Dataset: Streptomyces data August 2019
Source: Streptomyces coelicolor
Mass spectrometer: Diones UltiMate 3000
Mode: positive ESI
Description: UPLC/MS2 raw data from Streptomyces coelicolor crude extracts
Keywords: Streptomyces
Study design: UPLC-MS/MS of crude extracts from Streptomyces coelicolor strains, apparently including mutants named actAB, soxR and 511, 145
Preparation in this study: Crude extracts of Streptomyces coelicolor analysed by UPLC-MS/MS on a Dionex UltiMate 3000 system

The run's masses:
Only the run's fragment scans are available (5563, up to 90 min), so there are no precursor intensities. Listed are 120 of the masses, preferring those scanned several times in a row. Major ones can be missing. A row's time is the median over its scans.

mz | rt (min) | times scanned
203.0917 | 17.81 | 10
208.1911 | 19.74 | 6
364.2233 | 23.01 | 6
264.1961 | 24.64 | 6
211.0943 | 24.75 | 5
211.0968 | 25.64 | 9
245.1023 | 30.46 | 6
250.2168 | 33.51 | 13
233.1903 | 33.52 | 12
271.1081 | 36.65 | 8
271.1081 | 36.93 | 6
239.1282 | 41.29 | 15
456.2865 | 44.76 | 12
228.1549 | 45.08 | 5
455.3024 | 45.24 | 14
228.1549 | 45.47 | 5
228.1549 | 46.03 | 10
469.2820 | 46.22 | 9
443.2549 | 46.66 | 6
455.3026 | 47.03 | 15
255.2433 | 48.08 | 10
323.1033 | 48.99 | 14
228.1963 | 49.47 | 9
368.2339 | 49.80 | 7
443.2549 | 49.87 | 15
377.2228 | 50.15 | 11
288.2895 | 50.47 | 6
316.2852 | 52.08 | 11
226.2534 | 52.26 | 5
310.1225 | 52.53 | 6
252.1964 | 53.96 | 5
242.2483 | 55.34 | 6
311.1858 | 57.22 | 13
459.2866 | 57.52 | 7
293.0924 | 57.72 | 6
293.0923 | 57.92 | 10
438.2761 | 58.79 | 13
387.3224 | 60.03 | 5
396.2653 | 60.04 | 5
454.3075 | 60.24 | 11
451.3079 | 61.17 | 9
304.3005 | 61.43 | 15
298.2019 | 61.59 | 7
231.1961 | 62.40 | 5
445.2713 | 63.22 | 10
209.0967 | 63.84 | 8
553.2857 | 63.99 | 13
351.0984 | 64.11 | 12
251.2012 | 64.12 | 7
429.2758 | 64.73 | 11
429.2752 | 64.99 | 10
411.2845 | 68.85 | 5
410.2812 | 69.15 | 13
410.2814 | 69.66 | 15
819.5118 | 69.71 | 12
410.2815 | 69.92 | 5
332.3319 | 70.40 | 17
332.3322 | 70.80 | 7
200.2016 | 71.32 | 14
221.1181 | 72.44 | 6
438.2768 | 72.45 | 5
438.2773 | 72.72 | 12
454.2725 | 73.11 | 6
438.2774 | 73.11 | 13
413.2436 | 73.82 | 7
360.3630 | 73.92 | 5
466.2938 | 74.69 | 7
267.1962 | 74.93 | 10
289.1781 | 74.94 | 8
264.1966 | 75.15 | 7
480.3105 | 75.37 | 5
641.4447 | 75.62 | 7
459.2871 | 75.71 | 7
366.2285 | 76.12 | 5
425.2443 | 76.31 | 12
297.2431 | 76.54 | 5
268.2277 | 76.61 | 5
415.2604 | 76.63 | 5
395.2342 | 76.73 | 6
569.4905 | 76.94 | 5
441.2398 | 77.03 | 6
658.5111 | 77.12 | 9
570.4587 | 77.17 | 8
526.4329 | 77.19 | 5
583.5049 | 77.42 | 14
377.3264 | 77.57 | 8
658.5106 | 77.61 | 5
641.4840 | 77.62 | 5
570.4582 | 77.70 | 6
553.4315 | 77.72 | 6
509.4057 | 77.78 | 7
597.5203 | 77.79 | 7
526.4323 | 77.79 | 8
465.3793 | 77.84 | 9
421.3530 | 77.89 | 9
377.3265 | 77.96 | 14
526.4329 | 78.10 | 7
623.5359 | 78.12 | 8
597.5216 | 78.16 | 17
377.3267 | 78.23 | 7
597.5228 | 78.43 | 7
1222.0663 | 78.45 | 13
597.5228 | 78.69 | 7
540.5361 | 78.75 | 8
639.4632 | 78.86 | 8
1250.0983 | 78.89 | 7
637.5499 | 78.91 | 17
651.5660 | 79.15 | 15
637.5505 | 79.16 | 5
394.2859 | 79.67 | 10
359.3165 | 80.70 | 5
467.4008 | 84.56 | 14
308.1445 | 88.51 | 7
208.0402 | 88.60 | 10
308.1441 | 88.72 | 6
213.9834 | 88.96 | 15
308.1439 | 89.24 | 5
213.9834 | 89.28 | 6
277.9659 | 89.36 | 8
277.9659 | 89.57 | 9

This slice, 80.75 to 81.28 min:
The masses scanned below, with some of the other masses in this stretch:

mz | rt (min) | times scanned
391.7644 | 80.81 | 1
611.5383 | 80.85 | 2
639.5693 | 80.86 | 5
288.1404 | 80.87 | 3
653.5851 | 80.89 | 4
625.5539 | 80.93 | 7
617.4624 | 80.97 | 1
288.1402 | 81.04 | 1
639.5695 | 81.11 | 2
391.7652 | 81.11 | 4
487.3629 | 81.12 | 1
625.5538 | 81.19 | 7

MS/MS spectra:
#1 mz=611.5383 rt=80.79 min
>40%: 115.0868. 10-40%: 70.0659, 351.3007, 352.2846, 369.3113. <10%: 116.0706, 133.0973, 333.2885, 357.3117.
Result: Fragment formulas: 369.3113 C21H41N2O3+, 352.2846 C21H38NO3+, 351.3007 C21H39N2O2+, 116.0706 C5H10NO2+, 115.0868 C5H11N2O+, 70.0659 C4H8N+. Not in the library, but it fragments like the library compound (CCCCCCCCCCCCCCC(=O)OC(CCCCCCC)CCCCCCC(=O)NC(CCCN)C(=O)O) offset by +14.0157 = +CH2. Ion C36H71N2O5+, neutral C36H70N2O5. Likely change: one more CH2 (methylated form or homolog). The scaffold is a hypothesis.

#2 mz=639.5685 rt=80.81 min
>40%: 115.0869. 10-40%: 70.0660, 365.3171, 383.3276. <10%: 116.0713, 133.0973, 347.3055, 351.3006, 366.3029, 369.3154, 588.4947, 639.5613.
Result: Fragment formulas: 383.3276 C22H43N2O3+, 365.3171 C22H41N2O2+, 115.0869 C5H11N2O+, 70.0660 C4H8N+. Ion C38H75N2O5+, likely [M+H]+ of C38H74N2O5; structure open. (p = 0.95). Likely class: Carboxylic acids and derivatives.
Candidates for C38H74N2O5 [M+H]+, with the chance of each:
  CCCCCCCCCCCCCCCCC(=O)OC(CCCCCCCCCCCCC)CC(=O)NC(CCCN)C(=O)O (in silico), p=8%
  CCCCCCCCCCCCCCCCC(=O)OC(CCCCCCCC)CCCCCCC(=O)NC(CCCN)C(=O)O, p=3%
  CC(C)CCCCCCCCCCCCCC(=O)OC(CCCCCCCCCCC(C)C)CC(=O)NC(CCCN)C(=O)O (in silico), p=3%
  none of these, p=86%

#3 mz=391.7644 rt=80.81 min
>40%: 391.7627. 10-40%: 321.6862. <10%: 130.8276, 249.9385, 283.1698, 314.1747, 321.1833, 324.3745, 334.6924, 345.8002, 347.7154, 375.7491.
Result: Reads as inorganic or metal-containing ion. (p = 0.65)

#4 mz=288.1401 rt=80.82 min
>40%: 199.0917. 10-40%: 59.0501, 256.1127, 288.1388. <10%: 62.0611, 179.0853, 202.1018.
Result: Assigned ions: 199.0917 C14H12F+, 59.0501 C3H7O+. Ion C17H19FNO2+, likely [M+H]+ of C17H18FNO2; structure open. (p = 0.99) Likely class: Benzene and substituted derivatives.

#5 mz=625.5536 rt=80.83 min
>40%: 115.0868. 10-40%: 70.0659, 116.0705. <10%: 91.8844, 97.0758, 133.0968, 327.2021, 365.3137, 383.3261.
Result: Ion C37H73N2O5+, likely [M+H]+ of C37H72N2O5; structure open. (p = 0.96). Likely class: Carboxylic acids and derivatives.
Candidates for C37H72N2O5 [M+H]+, with the chance of each:
  Ornithine-containing lipid, CC(C)CCCCCCCCCCCC(=O)OC(CCCCCCCCCCCC(C)C)CC(=O)NC(CCCN)C(=O)O, p=15%
  CCCCCCCCCCCCCCC(CC(=O)NC(CCCN)C(=O)O)OC(=O)CCCCCCCCCCCC(C)C (in silico), p=6%
  CCCCCCCCCCCCCCC(=O)OC(CCCCCCCCCCCCCC)CC(=O)NC(CCCN)C(=O)O (in silico), p=3%
  none of these, p=76%

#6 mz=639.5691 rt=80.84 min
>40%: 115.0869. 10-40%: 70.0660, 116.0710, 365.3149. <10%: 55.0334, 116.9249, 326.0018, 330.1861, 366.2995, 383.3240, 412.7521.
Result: Assigned product ions: 366.2995 C22H40NO3+, 116.0710 C5H10NO2+, 115.0869 C5H11N2O+, 70.0660 C4H8N+. Ion C38H75N2O5+, likely [M+H]+ of C38H74N2O5; structure open. (p = 0.95). Likely class: Carboxylic acids and derivatives.
Candidates for C38H74N2O5 [M+H]+, with the chance of each:
  CCCCCCCCCCCCCCCCC(=O)OC(CCCCCCCCCCCCC)CC(=O)NC(CCCN)C(=O)O (in silico), p=8%
  CCCCCCCCCCCCCCCCC(=O)OC(CCCCCCCC)CCCCCCC(=O)NC(CCCN)C(=O)O, p=3%
  CC(C)CCCCCCCCCCCCCC(=O)OC(CCCCCCCCCCC(C)C)CC(=O)NC(CCCN)C(=O)O (in silico), p=3%
  none of these, p=86%

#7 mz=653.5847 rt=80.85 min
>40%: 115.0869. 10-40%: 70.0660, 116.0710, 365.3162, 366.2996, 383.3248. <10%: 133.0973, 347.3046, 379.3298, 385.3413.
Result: Fragments: 366.2996 C22H40NO3+, 365.3162 C22H41N2O2+, 115.0869 C5H11N2O+, 70.0660 C4H8N+. Ion C39H77N2O5+, likely [M+H]+ of C39H76N2O5; structure open. (p = 0.95). Likely class: Carboxylic acids and derivatives.
Candidates for C39H76N2O5 [M+H]+, with the chance of each:
  CCCCCCCCCCCCCCCCC(=O)OC(CCCCCCCCCCCCCC)CC(=O)NC(CCCN)C(=O)O, p=15%
  CC(C)CCCCCCCCCCCCCC(=O)OC(CCCCCCCCCCCC(C)C)CC(=O)NC(CCCN)C(=O)O (in silico), p=6%
  CCCCCCCCCCCCCCCCC(=O)OC(CCCCCCCC)CCCCCCCC(=O)NC(CCCN)C(=O)O, p=3%
  none of these, p=76%

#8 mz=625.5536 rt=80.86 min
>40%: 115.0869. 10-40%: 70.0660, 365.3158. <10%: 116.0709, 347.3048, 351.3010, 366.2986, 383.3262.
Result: Fragment formulas: 115.0869 C5H11N2O+, 70.0660 C4H8N+. Ion C37H73N2O5+, likely [M+H]+ of C37H72N2O5; structure open. (p = 0.99). Likely class: Carboxylic acids and derivatives.
Candidates for C37H72N2O5 [M+H]+, with the chance of each:
  Ornithine-containing lipid, CC(C)CCCCCCCCCCCC(=O)OC(CCCCCCCCCCCC(C)C)CC(=O)NC(CCCN)C(=O)O, p=19%
  CCCCCCCCCCCCCCC(CC(=O)NC(CCCN)C(=O)O)OC(=O)CCCCCCCCCCCC(C)C (in silico), p=5%
  none of these, p=76%

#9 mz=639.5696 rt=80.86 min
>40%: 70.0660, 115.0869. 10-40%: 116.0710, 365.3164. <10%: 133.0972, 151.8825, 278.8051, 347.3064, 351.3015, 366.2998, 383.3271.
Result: Assigned product ions: 116.0710 C5H10NO2+, 115.0869 C5H11N2O+, 70.0660 C4H8N+. Ion C38H75N2O5+, likely [M+H]+ of C38H74N2O5; structure open. (p = 0.96). Likely class: Carboxylic acids and derivatives.
Candidates for C38H74N2O5 [M+H]+, with the chance of each:
  CCCCCCCCCCCCCCCCC(=O)OC(CCCCCCCCCCCCC)CC(=O)NC(CCCN)C(=O)O (in silico), p=8%
  CCCCCCCCCCCCCCCCC(=O)OC(CCCCCCCC)CCCCCCC(=O)NC(CCCN)C(=O)O, p=3%
  CC(C)CCCCCCCCCCCCCC(=O)OC(CCCCCCCCCCC(C)C)CC(=O)NC(CCCN)C(=O)O (in silico), p=3%
  none of these, p=86%

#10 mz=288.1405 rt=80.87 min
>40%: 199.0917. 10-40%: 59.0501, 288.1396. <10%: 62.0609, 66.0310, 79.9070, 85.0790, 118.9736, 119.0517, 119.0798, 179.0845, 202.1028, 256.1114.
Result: The ion is C17H19FNO2+. (p = 0.99) Likely class: Benzene and substituted derivatives.

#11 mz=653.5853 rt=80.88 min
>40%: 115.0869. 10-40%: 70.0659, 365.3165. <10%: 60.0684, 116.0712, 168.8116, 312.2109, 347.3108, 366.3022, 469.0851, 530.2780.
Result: Ion C39H77N2O5+, likely [M+H]+ of C39H76N2O5; structure open. (p = 0.94). Likely class: Carboxylic acids and derivatives.
Candidates for C39H76N2O5 [M+H]+, with the chance of each:
  CCCCCCCCCCCCCCCCC(=O)OC(CCCCCCCCCCCCCC)CC(=O)NC(CCCN)C(=O)O, p=15%
  CC(C)CCCCCCCCCCCCCC(=O)OC(CCCCCCCCCCCC(C)C)CC(=O)NC(CCCN)C(=O)O (in silico), p=6%
  CCCCCCCCCCCCCCCCC(=O)OC(CCCCCCCC)CCCCCCCC(=O)NC(CCCN)C(=O)O, p=3%
  none of these, p=76%

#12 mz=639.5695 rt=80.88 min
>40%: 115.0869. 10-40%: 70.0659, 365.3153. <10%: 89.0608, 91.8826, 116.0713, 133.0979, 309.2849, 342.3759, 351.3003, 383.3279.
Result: Peaks explained: 115.0869 C5H11N2O+, 70.0659 C4H8N+. Ion C38H75N2O5+, likely [M+H]+ of C38H74N2O5; structure open. (p = 0.95). Likely class: Carboxylic acids and derivatives.
Candidates for C38H74N2O5 [M+H]+, with the chance of each:
  CCCCCCCCCCCCCCCCC(=O)OC(CCCCCCCCCCCCC)CC(=O)NC(CCCN)C(=O)O (in silico), p=8%
  CCCCCCCCCCCCCCCCC(=O)OC(CCCCCCCC)CCCCCCC(=O)NC(CCCN)C(=O)O, p=3%
  CC(C)CCCCCCCCCCCCCC(=O)OC(CCCCCCCCCCC(C)C)CC(=O)NC(CCCN)C(=O)O (in silico), p=3%
  none of these, p=86%

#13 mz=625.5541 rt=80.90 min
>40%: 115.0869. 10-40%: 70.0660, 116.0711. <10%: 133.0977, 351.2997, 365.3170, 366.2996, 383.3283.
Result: Assigned ions: 115.0869 C5H11N2O+, 70.0660 C4H8N+. Ion C37H73N2O5+, likely [M+H]+ of C37H72N2O5; structure open. (p = 0.99). Likely class: Carboxylic acids and derivatives.
Candidates for C37H72N2O5 [M+H]+, with the chance of each:
  Ornithine-containing lipid, CC(C)CCCCCCCCCCCC(=O)OC(CCCCCCCCCCCC(C)C)CC(=O)NC(CCCN)C(=O)O, p=19%
  CCCCCCCCCCCCCCC(CC(=O)NC(CCCN)C(=O)O)OC(=O)CCCCCCCCCCCC(C)C (in silico), p=5%
  none of these, p=76%

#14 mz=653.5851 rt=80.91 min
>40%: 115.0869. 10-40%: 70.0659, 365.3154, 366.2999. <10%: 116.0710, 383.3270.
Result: Peaks explained: 365.3154 C22H41N2O2+, 115.0869 C5H11N2O+, 70.0659 C4H8N+. Ion C39H77N2O5+, likely [M+H]+ of C39H76N2O5; structure open. (p = 0.95). Likely class: Carboxylic acids and derivatives.
Candidates for C39H76N2O5 [M+H]+, with the chance of each:
  CCCCCCCCCCCCCCCCC(=O)OC(CCCCCCCCCCCCCC)CC(=O)NC(CCCN)C(=O)O, p=15%
  CC(C)CCCCCCCCCCCCCC(=O)OC(CCCCCCCCCCCC(C)C)CC(=O)NC(CCCN)C(=O)O (in silico), p=6%
  CCCCCCCCCCCCCCCCC(=O)OC(CCCCCCCC)CCCCCCCC(=O)NC(CCCN)C(=O)O, p=3%
  none of these, p=76%

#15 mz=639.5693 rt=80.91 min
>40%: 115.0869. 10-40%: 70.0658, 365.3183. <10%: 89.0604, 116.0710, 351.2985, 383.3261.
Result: Ion C38H75N2O5+, likely [M+H]+ of C38H74N2O5; structure open. (p = 0.96). Likely class: Carboxylic acids and derivatives.
Candidates for C38H74N2O5 [M+H]+, with the chance of each:
  CCCCCCCCCCCCCCCCC(=O)OC(CCCCCCCCCCCCC)CC(=O)NC(CCCN)C(=O)O (in silico), p=8%
  CCCCCCCCCCCCCCCCC(=O)OC(CCCCCCCC)CCCCCCC(=O)NC(CCCN)C(=O)O, p=3%
  CC(C)CCCCCCCCCCCCCC(=O)OC(CCCCCCCCCCC(C)C)CC(=O)NC(CCCN)C(=O)O (in silico), p=3%
  none of these, p=86%

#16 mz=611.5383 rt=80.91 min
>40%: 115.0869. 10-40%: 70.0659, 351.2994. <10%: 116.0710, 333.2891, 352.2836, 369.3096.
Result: Level 3: related to the [M+H]+ ion of a known compound, CCCCCCCCCCCCCCC(=O)OC(CCCCCCC)CCCCCCC(=O)NC(CCCN)C(=O)O, with +CH2 (+14.0157 Da). So [M+H]+ of C36H70N2O5. The scaffold is a hypothesis.

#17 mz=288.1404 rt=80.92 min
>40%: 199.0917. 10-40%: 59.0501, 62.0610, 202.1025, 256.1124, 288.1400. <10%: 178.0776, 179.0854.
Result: Ion C17H19FNO2+, likely [M+H]+ of C17H18FNO2; structure open. (p = 0.98) Likely class: Benzene and substituted derivatives.

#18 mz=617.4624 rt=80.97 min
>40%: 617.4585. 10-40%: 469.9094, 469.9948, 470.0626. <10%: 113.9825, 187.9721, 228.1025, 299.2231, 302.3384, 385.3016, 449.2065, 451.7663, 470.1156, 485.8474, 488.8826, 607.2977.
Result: Tentative composition C32H66NaO9+. Another ion of the same compound would help confirm this.

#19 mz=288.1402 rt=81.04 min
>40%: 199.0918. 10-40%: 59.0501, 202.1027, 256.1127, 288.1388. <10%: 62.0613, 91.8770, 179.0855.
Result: Assigned product ions: 256.1127 C16H15FNO+, 202.1027 C13H13FN+, 199.0918 C14H12F+, 179.0855 C14H11+, 59.0501 C3H7O+. Ion C17H19FNO2+, likely [M+H]+ of C17H18FNO2; structure open. (p = 0.99) Likely class: Benzene and substituted derivatives.

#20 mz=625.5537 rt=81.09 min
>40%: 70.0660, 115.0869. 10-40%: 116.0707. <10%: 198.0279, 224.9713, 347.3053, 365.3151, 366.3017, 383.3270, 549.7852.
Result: Fragment formulas: 116.0707 C5H10NO2+, 115.0869 C5H11N2O+, 70.0660 C4H8N+. Ion C37H73N2O5+, likely [M+H]+ of C37H72N2O5; structure open. (p = 0.99). Likely class: Carboxylic acids and derivatives.
Candidates for C37H72N2O5 [M+H]+, with the chance of each:
  Ornithine-containing lipid, CC(C)CCCCCCCCCCCC(=O)OC(CCCCCCCCCCCC(C)C)CC(=O)NC(CCCN)C(=O)O, p=19%
  CCCCCCCCCCCCCCC(CC(=O)NC(CCCN)C(=O)O)OC(=O)CCCCCCCCCCCC(C)C (in silico), p=5%
  none of these, p=76%

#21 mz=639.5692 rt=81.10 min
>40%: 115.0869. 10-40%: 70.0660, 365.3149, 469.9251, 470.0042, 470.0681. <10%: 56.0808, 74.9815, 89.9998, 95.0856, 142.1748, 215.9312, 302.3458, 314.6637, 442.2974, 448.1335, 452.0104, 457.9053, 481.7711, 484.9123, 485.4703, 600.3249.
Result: Tentative composition C38H75N2O5+. (p = 0.66)

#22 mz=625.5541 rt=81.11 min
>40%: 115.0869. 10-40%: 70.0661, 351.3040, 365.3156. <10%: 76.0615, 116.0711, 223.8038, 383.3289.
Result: Ion C37H73N2O5+, likely [M+H]+ of C37H72N2O5; structure open. (p = 0.99). Likely class: Carboxylic acids and derivatives.
Candidates for C37H72N2O5 [M+H]+, with the chance of each:
  Ornithine-containing lipid, CC(C)CCCCCCCCCCCC(=O)OC(CCCCCCCCCCCC(C)C)CC(=O)NC(CCCN)C(=O)O, p=19%
  CCCCCCCCCCCCCCC(CC(=O)NC(CCCN)C(=O)O)OC(=O)CCCCCCCCCCCC(C)C (in silico), p=5%
  none of these, p=76%

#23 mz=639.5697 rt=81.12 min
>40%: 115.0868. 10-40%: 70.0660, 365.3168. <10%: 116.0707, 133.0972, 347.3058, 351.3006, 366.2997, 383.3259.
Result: Ion C38H75N2O5+, likely [M+H]+ of C38H74N2O5; structure open. (p = 0.96). Likely class: Carboxylic acids and derivatives.
Candidates for C38H74N2O5 [M+H]+, with the chance of each:
  CCCCCCCCCCCCCCCCC(=O)OC(CCCCCCCCCCCCC)CC(=O)NC(CCCN)C(=O)O (in silico), p=8%
  CCCCCCCCCCCCCCCCC(=O)OC(CCCCCCCC)CCCCCCC(=O)NC(CCCN)C(=O)O, p=3%
  CC(C)CCCCCCCCCCCCCC(=O)OC(CCCCCCCCCCC(C)C)CC(=O)NC(CCCN)C(=O)O (in silico), p=3%
  none of these, p=86%

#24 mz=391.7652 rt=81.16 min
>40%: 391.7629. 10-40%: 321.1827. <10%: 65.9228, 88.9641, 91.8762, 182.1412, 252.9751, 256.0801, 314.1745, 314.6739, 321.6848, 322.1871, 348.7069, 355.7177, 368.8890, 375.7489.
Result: Reads as inorganic or metal-containing ion. (p = 0.65)

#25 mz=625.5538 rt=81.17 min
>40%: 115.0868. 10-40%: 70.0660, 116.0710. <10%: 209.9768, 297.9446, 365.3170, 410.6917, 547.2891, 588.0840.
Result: Assigned product ions: 115.0868 C5H11N2O+, 70.0660 C4H8N+. Ion C37H73N2O5+, likely [M+H]+ of C37H72N2O5; structure open. (p = 0.97). Likely class: Carboxylic acids and derivatives.
Candidates for C37H72N2O5 [M+H]+, with the chance of each:
  Ornithine-containing lipid, CC(C)CCCCCCCCCCCC(=O)OC(CCCCCCCCCCCC(C)C)CC(=O)NC(CCCN)C(=O)O, p=13%
  5-amino-2-(9-decanoyloxydocosanoylamino)pentanoic acid, CCCCCCCCCCCCCC(CCCCCCCC(=O)NC(CCCN)C(=O)O)OC(=O)CCCCCCCCC, p=3%
  CCCCCCCCCCCCCCCC(=O)OC(CCCCCCCC)CCCCCCC(=O)NC(CCCN)C(=O)O, p=3%
  none of these, p=81%

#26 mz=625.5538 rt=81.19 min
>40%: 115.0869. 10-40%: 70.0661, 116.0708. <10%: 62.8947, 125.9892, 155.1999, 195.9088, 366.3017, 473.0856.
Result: Fragment formulas: 116.0708 C5H10NO2+, 115.0869 C5H11N2O+, 70.0661 C4H8N+. Ion C37H73N2O5+, likely [M+H]+ of C37H72N2O5; structure open. (p = 0.97). Likely class: Carboxylic acids and derivatives.
Candidates for C37H72N2O5 [M+H]+, with the chance of each:
  Ornithine-containing lipid, CC(C)CCCCCCCCCCCC(=O)OC(CCCCCCCCCCCC(C)C)CC(=O)NC(CCCN)C(=O)O, p=13%
  5-amino-2-(9-decanoyloxydocosanoylamino)pentanoic acid, CCCCCCCCCCCCCC(CCCCCCCC(=O)NC(CCCN)C(=O)O)OC(=O)CCCCCCCCC, p=3%
  CCCCCCCCCCCCCCCC(=O)OC(CCCCCCCC)CCCCCCC(=O)NC(CCCN)C(=O)O, p=3%
  none of these, p=81%

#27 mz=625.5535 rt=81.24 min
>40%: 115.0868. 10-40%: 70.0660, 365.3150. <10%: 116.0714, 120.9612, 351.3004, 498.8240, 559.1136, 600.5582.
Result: Ion C37H73N2O5+, likely [M+H]+ of C37H72N2O5; structure open. (p = 0.97). Likely class: Carboxylic acids and derivatives.
Candidates for C37H72N2O5 [M+H]+, with the chance of each:
  Ornithine-containing lipid, CC(C)CCCCCCCCCCCC(=O)OC(CCCCCCCCCCCC(C)C)CC(=O)NC(CCCN)C(=O)O, p=19%
  CCCCCCCCCCCCCCC(CC(=O)NC(CCCN)C(=O)O)OC(=O)CCCCCCCCCCCC(C)C (in silico), p=5%
  none of these, p=76%

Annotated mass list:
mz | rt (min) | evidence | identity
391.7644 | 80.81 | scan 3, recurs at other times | probably an inorganic or metal-containing ion (perhaps background, or a peak's tail)
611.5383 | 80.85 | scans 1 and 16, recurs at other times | probably C36H70N2O5 [M+H]+ (perhaps background, or a peak's tail)
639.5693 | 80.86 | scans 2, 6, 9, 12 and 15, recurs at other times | probably C38H74N2O5 [M+H]+ (perhaps background, or a peak's tail)
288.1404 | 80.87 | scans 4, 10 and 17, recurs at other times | probably C17H18FNO2 [M+H]+ (perhaps background, or a peak's tail)
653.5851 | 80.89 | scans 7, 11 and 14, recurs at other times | probably C39H76N2O5 [M+H]+ (perhaps background, or a peak's tail)
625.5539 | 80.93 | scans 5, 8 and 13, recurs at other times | probably C37H72N2O5 [M+H]+ (perhaps background, or a peak's tail)
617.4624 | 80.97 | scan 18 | tentatively C32H66NaO9+
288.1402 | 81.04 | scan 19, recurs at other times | probably C17H18FNO2 [M+H]+ (perhaps background, or a peak's tail)
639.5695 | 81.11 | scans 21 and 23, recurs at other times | probably C38H74N2O5 [M+H]+ (perhaps background, or a peak's tail)
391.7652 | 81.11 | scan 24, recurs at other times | probably an inorganic or metal-containing ion (perhaps background, or a peak's tail)
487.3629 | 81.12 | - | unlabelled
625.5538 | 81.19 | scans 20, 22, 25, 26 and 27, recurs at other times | probably C37H72N2O5 [M+H]+ (perhaps background, or a peak's tail)